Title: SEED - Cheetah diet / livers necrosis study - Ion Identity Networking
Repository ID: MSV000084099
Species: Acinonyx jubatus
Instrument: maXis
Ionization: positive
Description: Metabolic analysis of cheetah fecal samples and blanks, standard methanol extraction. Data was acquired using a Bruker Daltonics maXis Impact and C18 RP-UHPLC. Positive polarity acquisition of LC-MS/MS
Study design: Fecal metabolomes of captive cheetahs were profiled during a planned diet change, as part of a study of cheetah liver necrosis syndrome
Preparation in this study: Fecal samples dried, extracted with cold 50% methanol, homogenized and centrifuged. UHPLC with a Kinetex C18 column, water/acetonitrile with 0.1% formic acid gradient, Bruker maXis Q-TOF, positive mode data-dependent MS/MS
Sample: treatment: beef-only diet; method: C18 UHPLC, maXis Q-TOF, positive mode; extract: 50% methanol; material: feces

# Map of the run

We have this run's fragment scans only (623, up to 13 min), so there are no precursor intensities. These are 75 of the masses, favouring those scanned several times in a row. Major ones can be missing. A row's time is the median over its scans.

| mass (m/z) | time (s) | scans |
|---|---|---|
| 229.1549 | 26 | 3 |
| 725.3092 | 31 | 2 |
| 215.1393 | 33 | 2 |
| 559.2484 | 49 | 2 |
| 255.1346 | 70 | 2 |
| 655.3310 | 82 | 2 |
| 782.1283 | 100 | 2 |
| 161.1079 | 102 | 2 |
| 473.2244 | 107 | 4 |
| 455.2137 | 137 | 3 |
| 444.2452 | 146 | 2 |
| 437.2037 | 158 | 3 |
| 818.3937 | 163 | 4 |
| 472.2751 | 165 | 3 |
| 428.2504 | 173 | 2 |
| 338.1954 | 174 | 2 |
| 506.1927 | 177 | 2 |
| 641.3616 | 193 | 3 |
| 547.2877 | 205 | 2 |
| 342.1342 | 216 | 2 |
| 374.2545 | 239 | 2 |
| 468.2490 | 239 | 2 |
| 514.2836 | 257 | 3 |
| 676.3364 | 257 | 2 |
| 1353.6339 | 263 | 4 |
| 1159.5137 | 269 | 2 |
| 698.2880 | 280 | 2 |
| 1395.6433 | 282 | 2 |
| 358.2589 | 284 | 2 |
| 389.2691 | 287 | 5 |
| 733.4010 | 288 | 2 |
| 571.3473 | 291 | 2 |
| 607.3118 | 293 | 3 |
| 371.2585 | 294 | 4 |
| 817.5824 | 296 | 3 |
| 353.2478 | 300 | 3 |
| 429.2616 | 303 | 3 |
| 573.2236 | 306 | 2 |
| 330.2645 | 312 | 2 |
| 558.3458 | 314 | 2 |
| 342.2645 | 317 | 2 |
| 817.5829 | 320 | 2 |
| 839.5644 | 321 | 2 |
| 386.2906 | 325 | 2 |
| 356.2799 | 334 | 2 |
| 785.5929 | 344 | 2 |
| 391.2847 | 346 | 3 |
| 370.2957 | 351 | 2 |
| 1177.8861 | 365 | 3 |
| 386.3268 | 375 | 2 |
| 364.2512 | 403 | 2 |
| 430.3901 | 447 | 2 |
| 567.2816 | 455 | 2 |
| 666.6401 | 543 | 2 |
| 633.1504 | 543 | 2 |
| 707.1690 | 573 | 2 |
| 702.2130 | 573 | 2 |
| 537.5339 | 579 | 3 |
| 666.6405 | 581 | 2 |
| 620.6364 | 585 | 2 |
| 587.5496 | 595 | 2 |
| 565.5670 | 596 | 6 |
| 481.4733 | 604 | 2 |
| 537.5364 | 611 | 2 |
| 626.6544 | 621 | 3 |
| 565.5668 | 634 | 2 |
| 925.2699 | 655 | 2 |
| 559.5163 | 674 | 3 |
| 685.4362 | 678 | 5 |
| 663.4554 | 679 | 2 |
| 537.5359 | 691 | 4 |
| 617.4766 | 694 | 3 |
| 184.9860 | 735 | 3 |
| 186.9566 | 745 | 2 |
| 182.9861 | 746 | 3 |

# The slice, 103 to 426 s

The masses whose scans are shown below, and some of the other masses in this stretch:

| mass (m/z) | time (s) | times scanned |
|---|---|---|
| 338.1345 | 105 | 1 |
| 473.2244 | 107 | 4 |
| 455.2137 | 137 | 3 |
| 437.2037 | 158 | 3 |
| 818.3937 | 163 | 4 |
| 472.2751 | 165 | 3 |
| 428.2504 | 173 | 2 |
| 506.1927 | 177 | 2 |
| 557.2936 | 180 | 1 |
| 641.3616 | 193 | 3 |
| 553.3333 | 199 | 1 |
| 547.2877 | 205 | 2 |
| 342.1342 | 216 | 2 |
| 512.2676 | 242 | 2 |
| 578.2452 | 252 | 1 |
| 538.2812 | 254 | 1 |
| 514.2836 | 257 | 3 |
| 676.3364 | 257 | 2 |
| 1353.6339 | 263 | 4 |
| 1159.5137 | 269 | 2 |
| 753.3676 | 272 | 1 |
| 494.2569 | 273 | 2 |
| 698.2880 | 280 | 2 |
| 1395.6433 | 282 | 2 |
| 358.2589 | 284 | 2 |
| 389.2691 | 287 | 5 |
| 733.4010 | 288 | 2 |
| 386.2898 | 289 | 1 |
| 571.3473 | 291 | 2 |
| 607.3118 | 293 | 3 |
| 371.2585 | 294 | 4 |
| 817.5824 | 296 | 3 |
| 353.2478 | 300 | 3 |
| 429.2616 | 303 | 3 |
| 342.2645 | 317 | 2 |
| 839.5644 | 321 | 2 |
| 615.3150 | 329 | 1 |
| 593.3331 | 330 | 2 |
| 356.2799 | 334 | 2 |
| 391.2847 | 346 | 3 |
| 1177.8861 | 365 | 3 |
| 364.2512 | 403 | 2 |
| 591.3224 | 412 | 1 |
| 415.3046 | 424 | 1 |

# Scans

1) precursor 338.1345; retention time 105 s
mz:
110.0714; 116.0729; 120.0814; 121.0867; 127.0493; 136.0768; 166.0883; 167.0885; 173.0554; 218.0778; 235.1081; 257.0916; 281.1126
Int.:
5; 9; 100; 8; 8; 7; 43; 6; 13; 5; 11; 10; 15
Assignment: [M+H]+ of C15H19N3O6; a weak lead is Gly-Asp-Phe, NCC(=O)NC(CC(=O)O)C(=O)NC(Cc1ccccc1)C(=O)O or something close to it.
Possible structures for C15H19N3O6 [M+H]+ (probability): Gly-Asp-Phe, NCC(=O)NC(CC(=O)O)C(=O)NC(Cc1ccccc1)C(=O)O: 34% | not listed: 66%
Peak assignments: 257.0916: C14H13N2O3+ | 235.1081: C12H15N2O3+ | 218.0778: C7H12N3O5+ | 173.0554: C6H9N2O4+ | 136.0768: C8H10NO+ | 120.0814: C8H10N+ | 110.0714: C5H8N3+

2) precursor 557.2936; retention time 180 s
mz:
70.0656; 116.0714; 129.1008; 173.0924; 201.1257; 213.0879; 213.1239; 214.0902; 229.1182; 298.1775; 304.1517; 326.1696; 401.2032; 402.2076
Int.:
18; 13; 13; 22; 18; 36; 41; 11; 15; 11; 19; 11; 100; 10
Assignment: Ion formula probably C24H41N6O9+. This ion alone may not settle the call.
Peak assignments: 401.2032: C17H29N4O7+ | 304.1517: C12H22N3O6+ | 298.1775: C14H24N3O4+ | 229.1182: C10H17N2O4+ | 213.1239: C10H17N2O3+ | 213.0879: C9H13N2O4+ | 201.1257: C12H15N3+• | 173.0924: C7H13N2O3+ | 116.0714: C5H10NO2+ | 70.0656: C4H8N+

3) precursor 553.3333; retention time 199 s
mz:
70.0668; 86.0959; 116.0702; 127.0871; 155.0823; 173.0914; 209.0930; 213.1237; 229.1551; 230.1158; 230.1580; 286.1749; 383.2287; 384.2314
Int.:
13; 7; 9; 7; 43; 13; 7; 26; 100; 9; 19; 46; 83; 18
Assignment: Low-mass fragments fit 155.0823 C7H11N2O2+, 127.0871 C6H11N2O+, 116.0702 C5H10NO2+, 86.0959 C5H12N+.

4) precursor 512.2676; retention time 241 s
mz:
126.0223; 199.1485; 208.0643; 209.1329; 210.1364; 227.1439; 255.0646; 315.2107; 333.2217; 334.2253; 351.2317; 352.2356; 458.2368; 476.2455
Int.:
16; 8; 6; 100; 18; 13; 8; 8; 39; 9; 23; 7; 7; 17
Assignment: Ion C26H42NO7S+, likely [M+H]+ of C26H41NO7S; structure open. Class: Steroids and steroid derivatives.
Possible structures for C26H41NO7S [M+H]+ (probability): CC(CCC(=O)NCCS(=O)(=O)O)C1CCC2C3C(O)CC4=CC(=O)CCC4(C)C3CC(O)C12C (in silico): 11% | not listed: 89%
Peak assignments: 458.2368: C26H36NO4S+ (3 H2O lost) | 351.2317: C24H31O2+ | 333.2217: C24H29O+ | 315.2107: C24H27+ | 227.1439: C16H19O+ | 209.1329: C16H17+ | 208.0643: C7H14NO4S+ | 199.1485: C15H19+ | 126.0223: C2H8NO3S+

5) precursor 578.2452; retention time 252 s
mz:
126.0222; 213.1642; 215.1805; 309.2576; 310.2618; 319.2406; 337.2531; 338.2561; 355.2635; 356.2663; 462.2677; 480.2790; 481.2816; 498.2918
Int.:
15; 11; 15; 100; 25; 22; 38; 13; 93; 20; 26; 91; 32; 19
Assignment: Ion C26H44NO9S2+, likely [M+H]+ of C26H43NO9S2; structure open. Class: Steroids and steroid derivatives.
Possible structures for C26H43NO9S2 [M+H]+ (probability): CC(CCC(=O)NCCS(=O)(=O)O)C1CCC2C3CCC4CC(OS(=O)(=O)O)CCC4(C)C3CC(=O)C12C (in silico): 15% | not listed: 85%
Peak assignments: 498.2918: C26H44NO6S+ (SO3 lost) | 480.2790: C26H42NO5S+ (H2O4S lost) | 355.2635: C24H35O2+ | 337.2531: C24H33O+ | 309.2576: C23H33+ | 215.1805: C16H23+ | 213.1642: C16H21+ | 126.0222: C2H8NO3S+

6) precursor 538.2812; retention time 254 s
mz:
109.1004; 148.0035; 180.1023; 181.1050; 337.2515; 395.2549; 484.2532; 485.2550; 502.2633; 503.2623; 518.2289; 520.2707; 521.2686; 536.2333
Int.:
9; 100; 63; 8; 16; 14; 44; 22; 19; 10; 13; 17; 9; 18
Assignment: [M+Na]+ of C26H45NO7S: Taurocholic acid, CC(CCC(=O)NCCS(=O)(=O)O)C1CCC2C3C(O)CC4CC(O)CCC4(C)C3CC(O)C12C, or an isomer much like it. Class: Steroids and steroid derivatives.
Possible structures for C26H45NO7S [M+Na]+ (probability): Taurocholic acid, CC(CCC(=O)NCCS(=O)(=O)O)C1CCC2C3C(O)CC4CC(O)CCC4(C)C3CC(O)C12C: 20% | CC(CCC(=O)NCCS(=O)(=O)O)C1CCC2C3C(O)CC4CC(O)CCC4(C)C3(O)CCC12C: 10% | CC(CCC(=O)NCCS(=O)(=O)O)C1CCC2C3C(O)CC4CC(O)CCC4(C)C3C(O)CC12C: 6% | CC(CCC(=O)NCCS(=O)(=O)O)C1CCC2C3CC(O)C4CC(O)CCC4(C)C3CC(O)C12C: 6% | not listed: 58%
Peak assignments: 520.2707: C26H43NNaO6S+ (H2O lost) | 337.2515: C22H34NaO+ | 180.1023: C10H14NO2+

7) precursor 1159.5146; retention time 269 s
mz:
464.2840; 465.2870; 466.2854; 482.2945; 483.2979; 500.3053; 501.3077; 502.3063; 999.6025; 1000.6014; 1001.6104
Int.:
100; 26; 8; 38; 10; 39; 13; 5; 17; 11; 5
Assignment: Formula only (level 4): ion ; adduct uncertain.

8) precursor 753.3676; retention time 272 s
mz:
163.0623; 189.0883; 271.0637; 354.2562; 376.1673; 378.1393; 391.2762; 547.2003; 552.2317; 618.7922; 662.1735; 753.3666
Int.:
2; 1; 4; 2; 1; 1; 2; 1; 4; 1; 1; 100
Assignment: Ion formula probably C36H58NaO15+. This ion alone may not settle the call.

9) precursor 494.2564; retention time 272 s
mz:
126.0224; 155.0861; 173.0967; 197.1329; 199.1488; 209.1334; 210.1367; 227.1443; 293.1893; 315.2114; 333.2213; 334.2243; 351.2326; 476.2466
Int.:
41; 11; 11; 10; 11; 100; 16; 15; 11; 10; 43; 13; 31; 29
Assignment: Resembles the [M+H]+ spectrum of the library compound (CC(CCC(=O)NCCS(=O)(=O)O)C1CCC2C3C=CC4CC(=O)CCC4(C)C3CC(O)C12C, m/z 496.2727); the precursor differs by -H2. That gives C26H39NO6S ([M+H]+). The formula is firmer than the structure.
Peak assignments: 476.2466: C26H38NO5S+ (H2O lost) | 351.2326: C24H31O2+ | 333.2213: C24H29O+ | 315.2114: C24H27+ | 227.1443: C16H19O+ | 209.1334: C16H17+ | 199.1488: C15H19+ | 197.1329: C15H17+ | 173.0967: C12H13O+ | 155.0861: C12H11+ | 126.0224: C2H8NO3S+

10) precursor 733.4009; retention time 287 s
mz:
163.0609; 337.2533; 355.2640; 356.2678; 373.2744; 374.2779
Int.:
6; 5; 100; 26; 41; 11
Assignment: The ion is C36H61O15+. Class: Steroids and steroid derivatives.
Peak assignments: 373.2744: C24H37O3+ | 355.2640: C24H35O2+ | 337.2533: C24H33O+ | 163.0609: C6H11O5+

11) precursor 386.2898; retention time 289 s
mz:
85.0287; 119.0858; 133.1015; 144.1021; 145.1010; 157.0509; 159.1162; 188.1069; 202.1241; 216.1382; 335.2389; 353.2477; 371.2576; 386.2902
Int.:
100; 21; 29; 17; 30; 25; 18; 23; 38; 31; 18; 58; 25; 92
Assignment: Level 3: CAR 14:1;O | C21H39NO5 | [M+H]+.
Peak assignments: 386.2902: precursor | 202.1241: C13H16NO+ | 188.1069: C12H14NO+ | 157.0509: C7H9O4+ | 145.1010: C11H13+ | 144.1021: C7H14NO2+ | 133.1015: C10H13+ | 119.0858: C9H11+ | 85.0287: C4H5O2+

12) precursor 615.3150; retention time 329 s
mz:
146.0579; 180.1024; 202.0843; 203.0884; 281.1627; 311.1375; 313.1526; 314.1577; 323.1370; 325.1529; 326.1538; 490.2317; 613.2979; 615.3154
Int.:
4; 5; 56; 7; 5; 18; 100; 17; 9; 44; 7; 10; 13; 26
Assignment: Ion C33H44N4NaO6+, likely [M+Na]+ of C33H44N4O6; structure open. Class: Tetrapyrroles and derivatives.
Possible structures for C33H44N4O6 [M+Na]+ (probability): CCC1=C(C)C(Cc2[nH]c(Cc3[nH]c(CC4NC(=O)C(CC)=C4C)c(C)c3CCC(=O)O)c(CCC(=O)O)c2C)NC1=O: 27% | Urobilinogen, CCC1=C(C)C(Cc2[nH]c(Cc3[nH]c(CC4NC(=O)C(C)=C4CC)c(C)c3CCC(=O)O)c(CCC(=O)O)c2C)NC1=O: 26% | not listed: 47%
Peak assignments: 615.3154: precursor | 490.2317: C26H33N3NaO5+ | 311.1375: C16H20N2NaO3+ | 202.0843: C10H13NNaO2+ | 180.1024: C10H14NO2+ | 146.0579: C7H9NNaO+

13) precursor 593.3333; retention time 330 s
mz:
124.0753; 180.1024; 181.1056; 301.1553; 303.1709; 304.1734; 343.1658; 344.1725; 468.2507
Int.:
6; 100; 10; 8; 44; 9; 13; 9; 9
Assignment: Elutes with scan 12, and the two masses fit one molecule, C33H44N4O6, as [M+Na]+ there and [M+H]+ here. Tentatively Urobilinogen, CCC1=C(C)C(Cc2[nH]c(Cc3[nH]c(CC4NC(=O)C(C)=C4CC)c(C)c3CCC(=O)O)c(CCC(=O)O)c2C)NC1=O (C33H44N4O6, [M+H]+). Class: Tetrapyrroles and derivatives.
Possible structures for C33H44N4O6 [M+H]+ (probability): Urobilinogen, CCC1=C(C)C(Cc2[nH]c(Cc3[nH]c(CC4NC(=O)C(C)=C4CC)c(C)c3CCC(=O)O)c(CCC(=O)O)c2C)NC1=O: 65% | CCC1=C(C)C(Cc2[nH]c(Cc3[nH]c(CC4NC(=O)C(CC)=C4C)c(C)c3CCC(=O)O)c(CCC(=O)O)c2C)NC1=O: 6% | not listed: 29%
Peak assignments: 468.2507: C26H34N3O5+ | 343.1658: C19H23N2O4+ | 303.1709: C17H23N2O3+ | 301.1553: C17H21N2O3+ | 180.1024: C10H14NO2+ | 124.0753: C7H10NO+

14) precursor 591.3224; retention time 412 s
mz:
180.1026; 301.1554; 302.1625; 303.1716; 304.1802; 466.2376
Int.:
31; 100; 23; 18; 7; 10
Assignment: Tentative formulas, best first: C38H43N2O4+, score 0.13.

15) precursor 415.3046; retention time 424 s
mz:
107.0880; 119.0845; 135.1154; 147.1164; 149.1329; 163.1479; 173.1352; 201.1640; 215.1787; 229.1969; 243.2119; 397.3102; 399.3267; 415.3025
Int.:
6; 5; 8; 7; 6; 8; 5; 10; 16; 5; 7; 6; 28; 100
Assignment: Low-mass fragments fit 163.1479 C12H19+, 149.1329 C11H17+.

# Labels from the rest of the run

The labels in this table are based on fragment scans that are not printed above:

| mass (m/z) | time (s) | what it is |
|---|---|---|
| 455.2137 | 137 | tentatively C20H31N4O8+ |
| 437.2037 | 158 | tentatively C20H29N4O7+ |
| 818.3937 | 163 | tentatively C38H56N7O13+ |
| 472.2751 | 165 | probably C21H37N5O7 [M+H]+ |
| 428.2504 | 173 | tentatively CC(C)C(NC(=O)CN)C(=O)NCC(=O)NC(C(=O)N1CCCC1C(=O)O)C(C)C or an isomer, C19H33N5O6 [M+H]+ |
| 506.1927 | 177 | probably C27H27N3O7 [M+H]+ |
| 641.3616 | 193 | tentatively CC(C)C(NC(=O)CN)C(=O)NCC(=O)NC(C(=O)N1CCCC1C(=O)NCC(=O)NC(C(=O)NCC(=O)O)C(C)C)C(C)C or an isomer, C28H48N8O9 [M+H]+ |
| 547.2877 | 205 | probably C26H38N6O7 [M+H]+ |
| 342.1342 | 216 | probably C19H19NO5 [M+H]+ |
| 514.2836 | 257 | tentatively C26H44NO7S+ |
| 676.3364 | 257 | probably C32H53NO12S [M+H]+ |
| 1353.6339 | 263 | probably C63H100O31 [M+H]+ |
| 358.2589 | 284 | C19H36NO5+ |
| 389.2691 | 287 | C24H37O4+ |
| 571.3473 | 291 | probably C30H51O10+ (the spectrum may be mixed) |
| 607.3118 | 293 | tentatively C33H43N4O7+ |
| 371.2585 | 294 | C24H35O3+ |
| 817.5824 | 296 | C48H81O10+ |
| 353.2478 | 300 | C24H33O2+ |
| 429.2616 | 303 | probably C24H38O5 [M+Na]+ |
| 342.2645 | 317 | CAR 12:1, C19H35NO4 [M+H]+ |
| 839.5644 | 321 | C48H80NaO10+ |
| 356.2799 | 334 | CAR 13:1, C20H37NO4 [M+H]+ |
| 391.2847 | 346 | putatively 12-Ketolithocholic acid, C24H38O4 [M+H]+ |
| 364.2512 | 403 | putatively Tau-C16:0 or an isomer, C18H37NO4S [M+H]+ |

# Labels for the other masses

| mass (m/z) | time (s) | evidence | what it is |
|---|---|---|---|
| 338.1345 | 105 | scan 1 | tentatively Gly-Asp-Phe or an isomer, C15H19N3O6 [M+H]+ |
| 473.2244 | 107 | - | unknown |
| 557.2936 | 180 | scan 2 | tentatively C24H41N6O9+ |
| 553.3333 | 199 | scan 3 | unknown |
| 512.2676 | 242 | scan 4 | probably C26H41NO7S [M+H]+ |
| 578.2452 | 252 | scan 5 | probably C26H43NO9S2 [M+H]+ |
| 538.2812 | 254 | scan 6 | Taurocholic acid or an isomer, C26H45NO7S [M+Na]+ |
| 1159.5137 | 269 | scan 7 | unknown |
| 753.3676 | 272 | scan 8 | tentatively C36H58NaO15+ |
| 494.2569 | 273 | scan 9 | probably C26H39NO6S [M+H]+ |
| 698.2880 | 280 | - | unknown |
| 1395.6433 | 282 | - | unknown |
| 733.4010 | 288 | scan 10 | C36H61O15+ |
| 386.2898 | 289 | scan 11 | CAR 14:1;O, C21H39NO5 [M+H]+ |
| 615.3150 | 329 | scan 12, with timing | probably [M+Na]+ of the molecule that gives 593.3331 (tentatively Urobilinogen) |
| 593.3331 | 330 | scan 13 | tentatively Urobilinogen, C33H44N4O6 [M+H]+ |
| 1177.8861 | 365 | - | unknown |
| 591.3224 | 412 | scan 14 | unknown |
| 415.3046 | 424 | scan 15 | unknown |

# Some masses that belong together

- At 330 s, 2 masses probably come from one molecule, tentatively Urobilinogen (C33H44N4O6): 593.3331 [M+H]+ and 615.3150 [M+Na]+.